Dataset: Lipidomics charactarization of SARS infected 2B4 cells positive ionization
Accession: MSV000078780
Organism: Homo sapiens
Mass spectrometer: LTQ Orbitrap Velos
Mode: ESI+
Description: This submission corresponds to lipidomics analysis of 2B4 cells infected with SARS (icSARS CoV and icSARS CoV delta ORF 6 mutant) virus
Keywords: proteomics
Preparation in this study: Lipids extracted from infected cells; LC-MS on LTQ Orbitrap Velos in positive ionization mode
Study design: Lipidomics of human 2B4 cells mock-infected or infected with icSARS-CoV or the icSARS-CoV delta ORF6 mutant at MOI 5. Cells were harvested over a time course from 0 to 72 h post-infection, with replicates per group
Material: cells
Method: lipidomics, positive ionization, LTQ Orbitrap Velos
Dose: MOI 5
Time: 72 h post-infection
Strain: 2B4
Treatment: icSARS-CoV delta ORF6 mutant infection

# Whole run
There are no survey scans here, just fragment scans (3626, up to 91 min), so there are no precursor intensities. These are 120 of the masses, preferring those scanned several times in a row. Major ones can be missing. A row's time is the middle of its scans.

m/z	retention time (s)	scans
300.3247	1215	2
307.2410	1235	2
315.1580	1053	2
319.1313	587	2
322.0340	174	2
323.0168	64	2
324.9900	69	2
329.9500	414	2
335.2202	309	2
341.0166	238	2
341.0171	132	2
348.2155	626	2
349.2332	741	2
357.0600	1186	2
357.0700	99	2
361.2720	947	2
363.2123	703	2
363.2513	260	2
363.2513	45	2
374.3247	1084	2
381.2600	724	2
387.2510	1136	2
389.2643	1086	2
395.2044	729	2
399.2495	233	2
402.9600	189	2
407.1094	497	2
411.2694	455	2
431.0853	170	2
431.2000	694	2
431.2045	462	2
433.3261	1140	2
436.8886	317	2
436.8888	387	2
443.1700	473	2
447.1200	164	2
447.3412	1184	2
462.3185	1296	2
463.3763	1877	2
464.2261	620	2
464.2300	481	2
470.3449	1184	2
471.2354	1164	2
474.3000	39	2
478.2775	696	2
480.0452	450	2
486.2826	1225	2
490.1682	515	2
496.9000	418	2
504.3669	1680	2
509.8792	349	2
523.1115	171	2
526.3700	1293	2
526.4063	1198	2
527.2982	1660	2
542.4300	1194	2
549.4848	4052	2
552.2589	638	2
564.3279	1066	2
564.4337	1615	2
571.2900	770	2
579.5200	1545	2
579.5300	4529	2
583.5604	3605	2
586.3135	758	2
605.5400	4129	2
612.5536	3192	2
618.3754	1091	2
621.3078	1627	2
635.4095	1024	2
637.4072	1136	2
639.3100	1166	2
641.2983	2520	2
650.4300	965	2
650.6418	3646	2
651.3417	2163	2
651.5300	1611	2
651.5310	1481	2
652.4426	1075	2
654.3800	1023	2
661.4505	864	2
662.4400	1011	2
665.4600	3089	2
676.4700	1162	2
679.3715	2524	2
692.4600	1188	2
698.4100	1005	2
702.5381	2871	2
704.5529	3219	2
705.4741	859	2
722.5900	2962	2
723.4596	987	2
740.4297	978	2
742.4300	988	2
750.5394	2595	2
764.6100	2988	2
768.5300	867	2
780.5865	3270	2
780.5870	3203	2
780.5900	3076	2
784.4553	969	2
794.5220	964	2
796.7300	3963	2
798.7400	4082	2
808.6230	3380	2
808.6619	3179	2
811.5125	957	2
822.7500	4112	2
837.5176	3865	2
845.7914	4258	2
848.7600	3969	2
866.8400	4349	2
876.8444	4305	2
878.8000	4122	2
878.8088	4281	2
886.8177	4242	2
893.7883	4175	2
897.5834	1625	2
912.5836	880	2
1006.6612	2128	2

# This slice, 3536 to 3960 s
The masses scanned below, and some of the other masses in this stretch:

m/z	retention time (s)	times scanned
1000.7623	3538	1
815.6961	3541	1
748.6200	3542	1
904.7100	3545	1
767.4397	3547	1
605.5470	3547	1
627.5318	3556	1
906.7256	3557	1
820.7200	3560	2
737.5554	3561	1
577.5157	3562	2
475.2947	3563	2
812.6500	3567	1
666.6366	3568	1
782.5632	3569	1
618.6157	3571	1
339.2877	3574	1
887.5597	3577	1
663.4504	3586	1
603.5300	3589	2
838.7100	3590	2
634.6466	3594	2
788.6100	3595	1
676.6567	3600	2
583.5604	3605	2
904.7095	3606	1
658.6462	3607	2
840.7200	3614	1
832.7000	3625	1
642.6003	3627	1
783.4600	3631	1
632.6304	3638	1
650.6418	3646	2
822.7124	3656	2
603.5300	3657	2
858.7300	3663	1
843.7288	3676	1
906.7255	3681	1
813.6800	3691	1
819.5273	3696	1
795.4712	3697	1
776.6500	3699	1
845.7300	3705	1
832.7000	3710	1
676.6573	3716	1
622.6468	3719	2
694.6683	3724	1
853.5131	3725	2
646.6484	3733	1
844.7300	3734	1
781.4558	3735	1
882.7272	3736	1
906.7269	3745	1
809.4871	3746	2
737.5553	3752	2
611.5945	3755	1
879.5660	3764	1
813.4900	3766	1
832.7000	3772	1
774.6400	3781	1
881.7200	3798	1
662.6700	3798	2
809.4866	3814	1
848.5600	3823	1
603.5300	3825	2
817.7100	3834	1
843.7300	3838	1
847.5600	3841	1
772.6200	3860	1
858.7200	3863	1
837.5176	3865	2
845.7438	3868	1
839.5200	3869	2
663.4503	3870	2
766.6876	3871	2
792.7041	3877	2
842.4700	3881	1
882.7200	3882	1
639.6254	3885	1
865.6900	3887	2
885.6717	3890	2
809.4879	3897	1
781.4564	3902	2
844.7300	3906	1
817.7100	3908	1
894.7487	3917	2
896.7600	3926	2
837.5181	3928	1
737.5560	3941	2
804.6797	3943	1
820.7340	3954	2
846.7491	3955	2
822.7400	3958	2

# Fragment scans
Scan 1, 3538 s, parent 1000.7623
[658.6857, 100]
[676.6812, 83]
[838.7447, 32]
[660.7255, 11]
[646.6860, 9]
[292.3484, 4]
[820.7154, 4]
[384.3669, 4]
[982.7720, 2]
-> Tentatively the lipid Hex2Cer 44:2;O2 (C56H105NO13, [M+H]+). This scan alone may not settle the call.
Annotated peaks: 658.6857 C45H88NO+; 820.7154 C54H94NO4+; 838.7447 C51H100NO7+

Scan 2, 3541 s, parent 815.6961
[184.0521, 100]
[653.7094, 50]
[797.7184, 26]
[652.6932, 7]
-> Likely the lipid SM 42:1;O2 (C47H95N2O6P, [M+H]+).
Annotated peaks: 652.6932 C43H90NO2+

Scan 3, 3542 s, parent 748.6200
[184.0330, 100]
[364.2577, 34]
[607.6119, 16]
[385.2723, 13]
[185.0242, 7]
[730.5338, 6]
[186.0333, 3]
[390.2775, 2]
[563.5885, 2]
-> Best ion formula, uncertain: C42H87NO7P+. This scan alone may not settle the call. Much of the strong signal is not assigned to this ion.

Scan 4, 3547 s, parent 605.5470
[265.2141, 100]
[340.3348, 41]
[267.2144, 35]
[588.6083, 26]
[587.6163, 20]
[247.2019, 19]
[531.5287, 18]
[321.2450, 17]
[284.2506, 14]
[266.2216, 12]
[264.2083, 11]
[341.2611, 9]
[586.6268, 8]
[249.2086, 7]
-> The ion is C39H73O4+. This scan alone may not settle the call.

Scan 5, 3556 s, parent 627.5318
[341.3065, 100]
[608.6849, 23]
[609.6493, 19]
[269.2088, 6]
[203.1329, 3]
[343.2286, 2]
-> Best ion formula, uncertain: C41H71O4+. This scan alone may not settle the call.

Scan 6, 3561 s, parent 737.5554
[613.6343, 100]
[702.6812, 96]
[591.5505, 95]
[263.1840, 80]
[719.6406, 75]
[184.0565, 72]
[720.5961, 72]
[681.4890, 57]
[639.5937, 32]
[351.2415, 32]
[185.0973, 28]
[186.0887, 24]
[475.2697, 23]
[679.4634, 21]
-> Best ion formula, uncertain: C42H78N2O6P+. This scan alone may not settle the call. Much of the strong signal is not assigned to this ion.

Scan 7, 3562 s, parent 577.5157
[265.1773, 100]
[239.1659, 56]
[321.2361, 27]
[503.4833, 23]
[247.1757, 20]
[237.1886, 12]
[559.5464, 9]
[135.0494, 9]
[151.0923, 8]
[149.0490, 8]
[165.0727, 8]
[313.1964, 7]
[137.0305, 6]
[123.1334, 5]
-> The ion is C37H69O4+. This scan alone may not settle the call.

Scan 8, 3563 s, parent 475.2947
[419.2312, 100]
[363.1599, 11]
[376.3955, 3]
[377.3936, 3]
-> Best ion formula, uncertain: C28H44O4P+.

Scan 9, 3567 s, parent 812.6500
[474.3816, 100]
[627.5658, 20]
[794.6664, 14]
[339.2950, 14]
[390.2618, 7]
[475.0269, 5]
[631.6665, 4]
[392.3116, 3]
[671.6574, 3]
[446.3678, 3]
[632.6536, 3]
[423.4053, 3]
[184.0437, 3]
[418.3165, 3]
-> Best ion formula, uncertain: C47H91NO7P+. This scan alone may not settle the call.
Annotated peaks: 390.2618 C23H36NO4+

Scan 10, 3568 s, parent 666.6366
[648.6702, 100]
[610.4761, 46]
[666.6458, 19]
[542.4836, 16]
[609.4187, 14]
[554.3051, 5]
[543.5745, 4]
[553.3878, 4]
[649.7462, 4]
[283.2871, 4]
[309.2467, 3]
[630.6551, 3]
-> Best ion formula, uncertain: C42H84NO4+. Much of the strong signal is not assigned to this ion.

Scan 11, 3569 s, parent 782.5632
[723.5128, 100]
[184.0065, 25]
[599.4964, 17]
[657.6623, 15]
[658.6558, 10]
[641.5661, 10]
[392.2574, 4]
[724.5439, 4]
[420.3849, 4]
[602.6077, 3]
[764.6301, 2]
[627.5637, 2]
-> Tentatively the lipid PC O-34:2;O (C42H82NO8P, [M+Na]+). This scan alone may not settle the call.
Annotated peaks: 392.2574 C26H34NO2+; 599.4964 C37H68NaO4+

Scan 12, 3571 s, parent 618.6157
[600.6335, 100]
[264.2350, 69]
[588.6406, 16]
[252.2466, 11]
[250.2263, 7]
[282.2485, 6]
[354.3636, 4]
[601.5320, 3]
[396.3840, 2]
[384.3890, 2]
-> The ion is C41H80NO2+. This scan alone may not settle the call. Much of the strong signal is not assigned to this ion.

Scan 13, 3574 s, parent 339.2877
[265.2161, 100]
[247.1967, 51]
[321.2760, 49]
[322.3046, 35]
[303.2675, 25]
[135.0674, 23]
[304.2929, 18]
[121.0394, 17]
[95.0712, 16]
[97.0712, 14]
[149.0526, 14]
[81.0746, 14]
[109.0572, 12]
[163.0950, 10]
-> C21H39O3+; most likely C21H38O3 as [M+H]+. No structure assigned.

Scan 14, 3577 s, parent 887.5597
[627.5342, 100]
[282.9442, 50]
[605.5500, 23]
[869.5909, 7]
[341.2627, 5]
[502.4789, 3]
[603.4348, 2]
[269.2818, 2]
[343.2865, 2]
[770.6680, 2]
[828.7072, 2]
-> C45H85NaO13P+; most likely C45H85O13P as [M+Na]+. No structure assigned. Class: Glycerophospholipids. This scan alone may not settle the call.
Annotated peaks: 282.9442 C4H5NaO11P+; 605.5500 C39H73O4+; 627.5342 C41H71O4+

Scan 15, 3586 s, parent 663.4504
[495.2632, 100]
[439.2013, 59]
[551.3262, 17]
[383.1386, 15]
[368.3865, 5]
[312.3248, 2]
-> Likely Tris(2,4-di-tert-butylphenyl)phosphate, CC(C)(C)c1ccc(OP(=O)(Oc2ccc(C(C)(C)C)cc2C(C)(C)C)Oc2ccc(C(C)(C)C)cc2C(C)(C)C)c(C(C)(C)C)c1 or a close isomer (C42H63O4P, [M+H]+). Class: Organic phosphoric acids and derivatives.
Annotated peaks: 383.1386 C22H24O4P+; 439.2013 C26H32O4P+; 495.2632 C30H40O4P+; 551.3262 C34H48O4P+
Structure candidates for C42H63O4P [M+H]+, most likely first: 0.43 Tris(2,4-di-tert-butylphenyl)phosphate, CC(C)(C)c1ccc(OP(=O)(Oc2ccc(C(C)(C)C)cc2C(C)(C)C)Oc2ccc(C(C)(C)C)cc2C(C)(C)C)c(C(C)(C)C)c1; 0.03 tris(3,5-ditert-butylphenyl) phosphate, CC(C)(C)c1cc(OP(=O)(Oc2cc(C(C)(C)C)cc(C(C)(C)C)c2)Oc2cc(C(C)(C)C)cc(C(C)(C)C)c2)cc(C(C)(C)C)c1; 0.54 something else

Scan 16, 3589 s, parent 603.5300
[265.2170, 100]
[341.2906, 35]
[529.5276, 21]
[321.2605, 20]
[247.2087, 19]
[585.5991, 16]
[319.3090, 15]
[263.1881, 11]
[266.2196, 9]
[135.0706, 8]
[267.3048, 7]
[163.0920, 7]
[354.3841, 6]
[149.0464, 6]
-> The ion is C39H71O4+. This scan alone may not settle the call.

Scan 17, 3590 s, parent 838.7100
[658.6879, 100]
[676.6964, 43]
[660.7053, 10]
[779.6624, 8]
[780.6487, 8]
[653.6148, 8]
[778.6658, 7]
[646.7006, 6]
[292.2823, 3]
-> The ion is C50H96NO8+. This scan alone may not settle the call.

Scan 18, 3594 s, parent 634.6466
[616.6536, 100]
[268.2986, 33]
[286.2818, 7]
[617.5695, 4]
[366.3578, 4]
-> Best ion formula, uncertain: C42H84NO2+. Much of the strong signal is not assigned to this ion.

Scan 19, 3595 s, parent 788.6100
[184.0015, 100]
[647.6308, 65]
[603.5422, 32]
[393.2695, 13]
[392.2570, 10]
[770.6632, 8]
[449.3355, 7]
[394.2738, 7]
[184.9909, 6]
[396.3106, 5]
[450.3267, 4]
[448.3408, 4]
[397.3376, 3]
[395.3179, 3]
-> Best ion formula, uncertain: C44H87NO8P+. This scan alone may not settle the call.

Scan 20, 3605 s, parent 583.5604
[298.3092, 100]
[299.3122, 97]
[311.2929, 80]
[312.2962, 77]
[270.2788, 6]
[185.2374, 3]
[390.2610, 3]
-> Best ion formula, uncertain: C37H75O4+. This scan alone may not settle the call.

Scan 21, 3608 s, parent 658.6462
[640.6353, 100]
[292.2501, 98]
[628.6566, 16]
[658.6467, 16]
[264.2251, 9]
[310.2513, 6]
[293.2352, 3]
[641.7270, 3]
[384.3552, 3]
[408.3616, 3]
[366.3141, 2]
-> Best ion formula, uncertain: C44H84NO2+. This scan alone may not settle the call.

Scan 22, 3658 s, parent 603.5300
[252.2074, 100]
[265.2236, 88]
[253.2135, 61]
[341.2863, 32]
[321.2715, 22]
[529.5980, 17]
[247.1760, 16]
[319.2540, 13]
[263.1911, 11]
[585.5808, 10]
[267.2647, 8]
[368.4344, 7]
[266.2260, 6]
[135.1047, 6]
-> Best ion formula, uncertain: C39H71O4+. This scan alone may not settle the call.

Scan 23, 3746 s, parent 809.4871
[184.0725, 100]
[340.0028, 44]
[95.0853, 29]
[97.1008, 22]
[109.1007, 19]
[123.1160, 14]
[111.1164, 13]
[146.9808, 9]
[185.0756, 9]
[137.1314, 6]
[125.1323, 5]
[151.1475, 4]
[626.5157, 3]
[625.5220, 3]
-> By mass alone: 137.1314 C10H17+, 125.1323 C9H17+, 123.1160 C9H15+, 111.1164 C8H15+, 109.1007 C8H13+, 97.1008 C7H13+, 95.0853 C7H11+. No formula scored well. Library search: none.

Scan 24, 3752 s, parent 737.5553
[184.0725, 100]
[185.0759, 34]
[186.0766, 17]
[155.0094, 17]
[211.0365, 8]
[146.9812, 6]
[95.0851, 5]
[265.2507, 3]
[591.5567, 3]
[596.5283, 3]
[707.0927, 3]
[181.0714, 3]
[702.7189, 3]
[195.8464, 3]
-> Likely the lipid SM 37:5;O2 (C42H77N2O6P, [M+H]+).
Annotated peaks: 95.0851 C7H11+; 155.0094 C3H8O5P+; 184.0725 C5H15NO4P+; 211.0365 C6H12O6P+

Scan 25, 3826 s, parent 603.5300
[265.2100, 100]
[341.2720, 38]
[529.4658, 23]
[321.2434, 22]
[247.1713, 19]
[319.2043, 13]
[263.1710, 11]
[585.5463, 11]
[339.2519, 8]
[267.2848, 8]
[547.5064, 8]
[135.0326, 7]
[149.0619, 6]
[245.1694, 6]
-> Best ion formula, uncertain: C39H71O4+. This scan alone may not settle the call.

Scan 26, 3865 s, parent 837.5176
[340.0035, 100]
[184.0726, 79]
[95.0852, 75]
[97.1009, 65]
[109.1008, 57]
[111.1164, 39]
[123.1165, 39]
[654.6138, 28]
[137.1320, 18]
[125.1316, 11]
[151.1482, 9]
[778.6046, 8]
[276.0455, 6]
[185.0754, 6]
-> By mass alone: 137.1320 C10H17+, 125.1316 C9H17+, 123.1165 C9H15+, 111.1164 C8H15+, 109.1008 C8H13+, 97.1009 C7H13+, 95.0852 C7H11+. No formula scored well. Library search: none.

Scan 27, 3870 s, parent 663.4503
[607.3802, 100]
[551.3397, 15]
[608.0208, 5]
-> The ion is C42H64O4P+. This scan alone may not settle the call. Much of the strong signal is not assigned to this ion.

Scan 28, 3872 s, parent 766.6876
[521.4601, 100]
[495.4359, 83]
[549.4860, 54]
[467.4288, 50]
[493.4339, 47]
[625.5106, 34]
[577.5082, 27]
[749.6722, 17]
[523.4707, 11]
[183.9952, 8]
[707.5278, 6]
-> The ion is C47H92NO6+.

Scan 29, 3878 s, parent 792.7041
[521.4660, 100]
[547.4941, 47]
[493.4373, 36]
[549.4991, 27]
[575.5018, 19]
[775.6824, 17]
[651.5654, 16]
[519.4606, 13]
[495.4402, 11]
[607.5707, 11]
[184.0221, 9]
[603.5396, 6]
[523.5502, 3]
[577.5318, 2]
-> The ion is C49H94NO6+. This scan alone may not settle the call.

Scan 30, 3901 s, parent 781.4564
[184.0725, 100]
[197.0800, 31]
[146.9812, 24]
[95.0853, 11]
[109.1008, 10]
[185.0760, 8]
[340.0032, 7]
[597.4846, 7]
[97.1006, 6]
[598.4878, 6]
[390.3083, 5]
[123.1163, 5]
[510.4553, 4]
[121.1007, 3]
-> By mass alone: 109.1008 C8H13+, 97.1006 C7H13+, 95.0853 C7H11+. No formula scored well. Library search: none.

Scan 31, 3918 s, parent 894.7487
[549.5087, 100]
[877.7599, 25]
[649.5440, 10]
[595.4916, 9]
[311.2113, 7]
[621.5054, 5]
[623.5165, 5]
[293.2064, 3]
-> The ion is C57H100NO6+. Class: Glycerolipids. This scan alone may not settle the call.
Annotated peaks: 595.4916 C36H67O6+; 621.5054 C38H69O6+

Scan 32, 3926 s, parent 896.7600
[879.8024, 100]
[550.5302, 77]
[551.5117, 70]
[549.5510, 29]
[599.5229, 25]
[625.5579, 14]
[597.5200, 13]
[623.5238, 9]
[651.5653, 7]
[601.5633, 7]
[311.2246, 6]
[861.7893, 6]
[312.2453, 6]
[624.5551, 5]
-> Best ion formula, uncertain: C57H100NO6+. What was isolated is the M+2 isotope of that ion.

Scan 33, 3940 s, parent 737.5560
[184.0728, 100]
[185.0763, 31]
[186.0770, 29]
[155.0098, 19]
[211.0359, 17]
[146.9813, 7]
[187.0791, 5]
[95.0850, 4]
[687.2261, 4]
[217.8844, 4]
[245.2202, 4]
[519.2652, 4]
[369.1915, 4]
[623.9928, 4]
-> Likely the lipid SM 37:5;O2 (C42H77N2O6P, [M+H]+).
Annotated peaks: 95.0850 C7H11+; 155.0098 C3H8O5P+; 184.0728 C5H15NO4P+; 211.0359 C6H12O6P+

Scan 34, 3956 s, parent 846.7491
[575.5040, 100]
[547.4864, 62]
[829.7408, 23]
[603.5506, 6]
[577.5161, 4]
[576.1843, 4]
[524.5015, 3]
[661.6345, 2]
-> Best ion formula, uncertain: C53H100NO6+.

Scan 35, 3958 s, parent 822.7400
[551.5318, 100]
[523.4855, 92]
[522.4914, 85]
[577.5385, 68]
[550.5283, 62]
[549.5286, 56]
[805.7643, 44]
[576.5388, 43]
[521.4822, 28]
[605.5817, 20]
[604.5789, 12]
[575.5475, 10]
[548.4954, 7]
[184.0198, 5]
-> Best ion formula, uncertain: C51H98NO6+. What was isolated is the M+2 isotope of that ion.

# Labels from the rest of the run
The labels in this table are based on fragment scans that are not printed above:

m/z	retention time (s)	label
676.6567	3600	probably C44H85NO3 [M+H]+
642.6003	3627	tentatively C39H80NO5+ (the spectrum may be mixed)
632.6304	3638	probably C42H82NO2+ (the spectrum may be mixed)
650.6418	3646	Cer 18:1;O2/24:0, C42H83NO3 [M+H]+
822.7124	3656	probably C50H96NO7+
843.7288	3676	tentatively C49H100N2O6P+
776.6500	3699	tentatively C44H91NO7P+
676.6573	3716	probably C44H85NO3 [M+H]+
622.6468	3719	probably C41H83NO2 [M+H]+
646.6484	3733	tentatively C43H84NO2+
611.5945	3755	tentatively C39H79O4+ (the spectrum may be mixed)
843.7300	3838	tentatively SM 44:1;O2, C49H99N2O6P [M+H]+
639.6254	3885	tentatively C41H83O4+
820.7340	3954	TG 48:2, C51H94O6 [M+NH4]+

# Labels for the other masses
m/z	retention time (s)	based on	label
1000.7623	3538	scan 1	tentatively Hex2Cer 44:2;O2, C56H105NO13 [M+H]+
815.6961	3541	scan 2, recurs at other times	likely SM 42:1;O2, C47H95N2O6P [M+H]+ (perhaps background, or a peak's tail)
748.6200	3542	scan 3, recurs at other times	tentatively C42H87NO7P+ (the spectrum may be mixed) (perhaps background, or a peak's tail)
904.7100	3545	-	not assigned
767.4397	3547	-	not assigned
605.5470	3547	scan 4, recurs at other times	probably C39H73O4+ (perhaps background, or a peak's tail)
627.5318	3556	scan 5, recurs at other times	tentatively C41H71O4+ (perhaps background, or a peak's tail)
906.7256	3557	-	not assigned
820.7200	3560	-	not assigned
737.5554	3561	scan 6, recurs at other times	tentatively C42H78N2O6P+ (the spectrum may be mixed) (perhaps background, or a peak's tail)
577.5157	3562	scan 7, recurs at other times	probably C37H69O4+ (perhaps background, or a peak's tail)
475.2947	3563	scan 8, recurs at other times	tentatively C28H44O4P+ (perhaps background, or a peak's tail)
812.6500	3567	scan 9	tentatively C47H91NO7P+
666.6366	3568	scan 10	tentatively C42H84NO4+ (the spectrum may be mixed)
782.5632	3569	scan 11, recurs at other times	tentatively PC O-34:2;O, C42H82NO8P [M+Na]+ (perhaps background, or a peak's tail)
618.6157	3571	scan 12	probably C41H80NO2+ (the spectrum may be mixed)
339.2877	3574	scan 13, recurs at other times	probably C21H38O3 [M+H]+ (perhaps background, or a peak's tail)
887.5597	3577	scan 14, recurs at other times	probably C45H85O13P [M+Na]+ (perhaps background, or a peak's tail)
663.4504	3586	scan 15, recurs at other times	likely Tris(2,4-di-tert-butylphenyl)phosphate or an isomer, C42H63O4P [M+H]+, usually a lab contaminant (perhaps background, or a peak's tail)
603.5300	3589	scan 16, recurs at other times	probably C39H71O4+ (perhaps background, or a peak's tail)
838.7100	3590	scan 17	probably C50H96NO8+
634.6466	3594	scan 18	tentatively C42H84NO2+ (the spectrum may be mixed)
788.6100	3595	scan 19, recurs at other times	tentatively C44H87NO8P+ (perhaps background, or a peak's tail)
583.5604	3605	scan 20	tentatively C37H75O4+
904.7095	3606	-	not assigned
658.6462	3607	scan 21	tentatively C44H84NO2+
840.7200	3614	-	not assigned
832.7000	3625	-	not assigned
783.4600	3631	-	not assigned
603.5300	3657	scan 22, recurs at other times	tentatively C39H71O4+ (perhaps background, or a peak's tail)
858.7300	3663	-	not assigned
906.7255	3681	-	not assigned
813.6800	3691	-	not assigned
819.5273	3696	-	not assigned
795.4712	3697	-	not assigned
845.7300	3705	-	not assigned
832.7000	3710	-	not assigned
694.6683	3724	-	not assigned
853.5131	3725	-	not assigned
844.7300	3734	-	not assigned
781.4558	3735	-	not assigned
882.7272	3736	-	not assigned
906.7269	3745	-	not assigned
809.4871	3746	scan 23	not assigned
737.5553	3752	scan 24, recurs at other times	likely SM 37:5;O2, C42H77N2O6P [M+H]+ (perhaps background, or a peak's tail)
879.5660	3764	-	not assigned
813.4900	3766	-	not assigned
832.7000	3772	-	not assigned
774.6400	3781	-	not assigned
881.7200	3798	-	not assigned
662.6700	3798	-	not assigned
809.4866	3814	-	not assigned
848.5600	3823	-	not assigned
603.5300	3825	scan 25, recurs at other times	tentatively C39H71O4+ (perhaps background, or a peak's tail)
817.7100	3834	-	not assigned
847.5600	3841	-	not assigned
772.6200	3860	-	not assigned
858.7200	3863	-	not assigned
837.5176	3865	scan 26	not assigned
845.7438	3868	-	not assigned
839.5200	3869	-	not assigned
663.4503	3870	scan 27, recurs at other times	probably C42H64O4P+ (the spectrum may be mixed) (perhaps background, or a peak's tail)
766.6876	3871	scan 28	probably C47H92NO6+
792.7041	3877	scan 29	probably C49H94NO6+
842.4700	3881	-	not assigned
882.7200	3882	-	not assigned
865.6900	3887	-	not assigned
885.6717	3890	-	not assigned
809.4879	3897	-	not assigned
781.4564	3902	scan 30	not assigned
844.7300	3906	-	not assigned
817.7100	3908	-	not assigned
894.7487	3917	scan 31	probably C57H100NO6+
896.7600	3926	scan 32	perhaps an isotope peak of C57H100NO6+
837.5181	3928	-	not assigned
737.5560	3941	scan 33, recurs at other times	likely SM 37:5;O2, C42H77N2O6P [M+H]+ (perhaps background, or a peak's tail)
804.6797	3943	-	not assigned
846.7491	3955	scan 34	tentatively C53H100NO6+
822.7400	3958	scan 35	perhaps an isotope peak of C51H98NO6+